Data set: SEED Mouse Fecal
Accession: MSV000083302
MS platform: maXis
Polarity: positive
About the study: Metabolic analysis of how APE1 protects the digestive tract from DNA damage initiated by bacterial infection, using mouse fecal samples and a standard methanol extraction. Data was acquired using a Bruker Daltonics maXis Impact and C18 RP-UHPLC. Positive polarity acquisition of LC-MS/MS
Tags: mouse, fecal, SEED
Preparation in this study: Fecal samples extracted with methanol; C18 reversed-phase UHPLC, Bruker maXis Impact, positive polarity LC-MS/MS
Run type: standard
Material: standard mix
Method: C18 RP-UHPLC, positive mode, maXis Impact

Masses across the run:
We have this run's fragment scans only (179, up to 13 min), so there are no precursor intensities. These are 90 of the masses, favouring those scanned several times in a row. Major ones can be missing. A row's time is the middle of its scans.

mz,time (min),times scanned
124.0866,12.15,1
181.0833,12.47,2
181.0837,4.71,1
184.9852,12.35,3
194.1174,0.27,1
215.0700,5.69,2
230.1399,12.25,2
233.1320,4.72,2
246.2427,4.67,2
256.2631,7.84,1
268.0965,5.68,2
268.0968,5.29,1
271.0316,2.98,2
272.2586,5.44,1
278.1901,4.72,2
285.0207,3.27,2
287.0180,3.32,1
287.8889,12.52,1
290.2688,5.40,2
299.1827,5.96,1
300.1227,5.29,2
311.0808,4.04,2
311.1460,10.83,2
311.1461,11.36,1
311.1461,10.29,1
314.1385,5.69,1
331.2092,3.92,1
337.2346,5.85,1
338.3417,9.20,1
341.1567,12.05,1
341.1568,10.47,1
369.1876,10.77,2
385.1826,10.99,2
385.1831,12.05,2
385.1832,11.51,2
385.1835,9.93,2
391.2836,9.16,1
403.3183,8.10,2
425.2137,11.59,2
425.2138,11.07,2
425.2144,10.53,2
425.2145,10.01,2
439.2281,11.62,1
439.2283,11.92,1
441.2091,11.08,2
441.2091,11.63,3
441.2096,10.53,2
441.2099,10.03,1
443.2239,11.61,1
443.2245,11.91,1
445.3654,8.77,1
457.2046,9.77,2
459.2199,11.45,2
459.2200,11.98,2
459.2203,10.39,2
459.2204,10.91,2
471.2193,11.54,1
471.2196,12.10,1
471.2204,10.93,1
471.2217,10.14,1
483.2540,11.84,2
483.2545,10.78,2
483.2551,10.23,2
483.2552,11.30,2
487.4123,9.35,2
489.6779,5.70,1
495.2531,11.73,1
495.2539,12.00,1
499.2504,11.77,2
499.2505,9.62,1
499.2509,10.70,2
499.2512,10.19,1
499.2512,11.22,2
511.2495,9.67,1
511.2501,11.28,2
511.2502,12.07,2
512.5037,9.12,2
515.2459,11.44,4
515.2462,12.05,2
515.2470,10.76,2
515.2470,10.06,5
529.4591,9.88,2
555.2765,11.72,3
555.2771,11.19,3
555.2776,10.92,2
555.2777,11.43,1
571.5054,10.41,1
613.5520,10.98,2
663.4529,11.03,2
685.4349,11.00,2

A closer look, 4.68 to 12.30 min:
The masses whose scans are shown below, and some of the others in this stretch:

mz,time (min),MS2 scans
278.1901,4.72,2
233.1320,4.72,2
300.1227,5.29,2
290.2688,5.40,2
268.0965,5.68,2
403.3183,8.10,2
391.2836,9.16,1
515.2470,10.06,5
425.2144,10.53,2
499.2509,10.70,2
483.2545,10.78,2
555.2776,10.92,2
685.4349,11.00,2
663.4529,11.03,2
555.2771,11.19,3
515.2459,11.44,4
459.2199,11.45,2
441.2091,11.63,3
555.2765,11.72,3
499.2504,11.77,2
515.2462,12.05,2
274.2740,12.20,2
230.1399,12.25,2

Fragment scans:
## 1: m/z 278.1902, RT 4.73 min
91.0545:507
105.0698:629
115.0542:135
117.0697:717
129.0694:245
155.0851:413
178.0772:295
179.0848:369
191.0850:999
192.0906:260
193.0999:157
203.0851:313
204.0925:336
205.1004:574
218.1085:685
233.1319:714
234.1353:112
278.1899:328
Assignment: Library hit: Amitriptyline; C20H23N; [M+H]+; CN(C)CCC=C1c2ccccc2CCc2ccccc21. Compound class: Dibenzocycloheptenes.
Peaks: 278.1899 = precursor; 233.1319 = C18H17+ (C2H7N lost); 205.1004 = C16H13+ (*C=C1c2ccccc2CCc2ccccc21); 193.0999 = C15H13+ (C5H11N lost); 191.0850 = C15H11+ (C5H13N lost); 155.0851 = C12H11+; 129.0694 = C10H9+; 117.0697 = C9H9+; 115.0542 = C9H7+; 105.0698 = C8H9+; 91.0545 = C7H7+ benzyl/tropylium

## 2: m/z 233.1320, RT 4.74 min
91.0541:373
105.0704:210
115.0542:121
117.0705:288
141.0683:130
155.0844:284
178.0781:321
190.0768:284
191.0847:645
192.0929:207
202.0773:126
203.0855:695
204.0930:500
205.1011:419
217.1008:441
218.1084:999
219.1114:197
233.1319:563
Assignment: Ion formula C18H17+; adduct and structure open. (p = 1.00). Likely class: Dibenzocycloheptenes.
Peaks: 233.1319 = precursor; 217.1008 = C17H13+ (CH4 lost); 205.1011 = C16H13+ (C2H4 lost); 203.0855 = C16H11+ (C2H6 lost); 191.0847 = C15H11+ (C3H6 lost); 155.0844 = C12H11+ (C6H6 lost); 141.0683 = C11H9+ (C7H8 lost); 117.0705 = C9H9+; 115.0542 = C9H7+; 105.0704 = C8H9+; 91.0541 = C7H7+

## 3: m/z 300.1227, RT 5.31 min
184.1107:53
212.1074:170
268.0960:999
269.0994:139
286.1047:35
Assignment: Ion C17H18NO4+, likely [M+H]+ of C17H17NO4; structure open. (p = 1.00). Likely class: Coumarins and derivatives.
Structure candidates for C17H17NO4 [M+H]+, most likely first: COC(=O)c1cc2cc3c4c(c2oc1=O)CCCN4CCC3 (in silico) (0.20); something else (0.80)
Peaks: 268.0960 = C16H14NO3+ (CH4O lost); 212.1074 = C14H14NO+ (C3H4O3 lost); 184.1107 = C13H14N+

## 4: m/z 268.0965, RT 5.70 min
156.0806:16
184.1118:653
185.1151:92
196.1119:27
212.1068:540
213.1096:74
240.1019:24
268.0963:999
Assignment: Ion formula C16H14NO3+; adduct and structure open. (p = 0.99). Likely class: Coumarins and derivatives. Possibly formed in the source.
Peaks: 268.0963 = precursor; 212.1068 = C14H14NO+ (C2O2 lost); 196.1119 = C14H14N+ (C2O3 lost); 184.1118 = C13H14N+ (C3O3 lost)

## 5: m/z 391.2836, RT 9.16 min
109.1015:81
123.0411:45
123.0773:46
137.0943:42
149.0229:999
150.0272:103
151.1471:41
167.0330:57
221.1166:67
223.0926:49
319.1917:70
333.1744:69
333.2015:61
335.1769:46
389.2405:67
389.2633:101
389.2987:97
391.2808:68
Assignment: Ion C24H39O4+, likely [M+H]+ of C24H38O4; structure open. (p = 0.90). Likely class: Benzene and substituted derivatives.
Peaks: 391.2808 = precursor; 319.1917 = C19H27O4+ (C5H12 lost); 167.0330 = C8H7O4+; 151.1471 = C11H19+; 149.0229 = C8H5O3+; 137.0943 = C9H13O+; 109.1015 = C8H13+

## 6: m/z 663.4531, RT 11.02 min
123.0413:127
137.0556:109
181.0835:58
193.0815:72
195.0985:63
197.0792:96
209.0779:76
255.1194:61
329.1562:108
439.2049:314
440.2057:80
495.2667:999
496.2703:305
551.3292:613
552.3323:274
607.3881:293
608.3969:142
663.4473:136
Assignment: C42H63O4P, [M+H]+: Tris(2,4-di-tert-butylphenyl)phosphate or an isomer (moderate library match). CC(C)(C)c1ccc(OP(=O)(Oc2ccc(C(C)(C)C)cc2C(C)(C)C)Oc2ccc(C(C)(C)C)cc2C(C)(C)C)c(C(C)(C)C)c1. (Organic acids and derivatives / Organic phosphoric acids and derivatives).
Peaks: 663.4473 = precursor; 607.3881 = C38H56O4P+ (C4H8 lost); 551.3292 = C34H48O4P+; 495.2667 = C30H40O4P+; 439.2049 = C26H32O4P+

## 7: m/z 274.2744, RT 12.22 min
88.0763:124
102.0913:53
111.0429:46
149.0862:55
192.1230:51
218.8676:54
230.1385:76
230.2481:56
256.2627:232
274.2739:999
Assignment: Ion C16H36NO2+, likely [M+H]+ of C16H35NO2; structure open. (p = 0.95).
Structure candidates for C16H35NO2 [M+H]+, most likely first: Lauryldiethanolamine, CCCCCCCCCCCCN(CCO)CCO (0.48); something else (0.52)
Peaks: 274.2739 = precursor; 256.2627 = C16H34NO+ (H2O lost); 230.2481 = C14H32NO+ (C2H4O lost); 102.0913 = C5H12NO+; 88.0763 = C4H10NO+

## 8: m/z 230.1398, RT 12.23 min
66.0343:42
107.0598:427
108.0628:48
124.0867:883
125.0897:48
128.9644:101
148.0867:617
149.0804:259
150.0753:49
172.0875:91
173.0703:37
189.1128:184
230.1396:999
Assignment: Ion formula C12H16N5+; adduct and structure open. (p = 1.00). Likely class: Diazines.
Peaks: 230.1396 = precursor; 189.1128 = C10H13N4+ (C2H3N lost); 172.0875 = C10H10N3+ (C2H6N2 lost); 149.0804 = C7H9N4+ (C5H7N lost); 148.0867 = C8H10N3+ (C4H6N2 lost); 124.0867 = C6H10N3+; 107.0598 = C6H7N2+; 66.0343 = C4H4N+

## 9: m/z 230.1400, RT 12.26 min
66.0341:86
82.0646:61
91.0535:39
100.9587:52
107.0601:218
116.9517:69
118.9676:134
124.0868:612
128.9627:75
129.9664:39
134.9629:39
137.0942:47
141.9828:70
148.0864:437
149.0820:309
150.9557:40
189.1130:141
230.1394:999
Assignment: Ion formula C12H16N5+; adduct and structure open. (p = 1.00). Likely class: Diazines.
Peaks: 230.1394 = precursor; 189.1130 = C10H13N4+ (C2H3N lost); 149.0820 = C7H9N4+ (C5H7N lost); 148.0864 = C8H10N3+ (C4H6N2 lost); 124.0868 = C6H10N3+; 107.0601 = C6H7N2+; 91.0535 = C7H7+; 82.0646 = C5H8N+; 66.0341 = C4H4N+

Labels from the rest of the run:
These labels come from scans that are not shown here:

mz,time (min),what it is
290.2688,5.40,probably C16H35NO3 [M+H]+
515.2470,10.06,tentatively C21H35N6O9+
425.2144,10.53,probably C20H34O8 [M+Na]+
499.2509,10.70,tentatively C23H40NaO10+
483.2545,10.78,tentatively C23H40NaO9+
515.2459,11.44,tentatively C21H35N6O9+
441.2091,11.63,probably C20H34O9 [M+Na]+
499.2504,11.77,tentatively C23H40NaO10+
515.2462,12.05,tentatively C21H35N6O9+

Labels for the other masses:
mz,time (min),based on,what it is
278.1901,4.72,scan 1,"putatively Amitriptyline, C20H23N [M+H]+"
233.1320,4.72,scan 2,C18H17+
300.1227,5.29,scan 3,probably C17H17NO4 [M+H]+
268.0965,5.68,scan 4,C16H14NO3+
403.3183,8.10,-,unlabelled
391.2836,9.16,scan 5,probably C24H38O4 [M+H]+
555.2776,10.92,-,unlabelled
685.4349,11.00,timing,"probably [M+Na]+ of the molecule that gives 663.4529 (tentatively Tris(2,4-di-tert-butylphenyl)phosphate or an isomer), usually a lab contaminant"
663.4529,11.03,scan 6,"tentatively Tris(2,4-di-tert-butylphenyl)phosphate or an isomer, C42H63O4P [M+H]+, usually a lab contaminant"
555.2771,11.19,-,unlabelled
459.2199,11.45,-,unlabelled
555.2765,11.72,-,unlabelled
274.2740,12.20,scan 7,probably C16H35NO2 [M+H]+
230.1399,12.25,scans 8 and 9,C12H16N5+

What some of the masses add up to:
- At 11.03 min, 2 masses probably come from one molecule, tentatively Tris(2,4-di-tert-butylphenyl)phosphate or an isomer (C42H63O4P), usually a lab contaminant: 663.4529 [M+H]+ and 685.4349 [M+Na]+.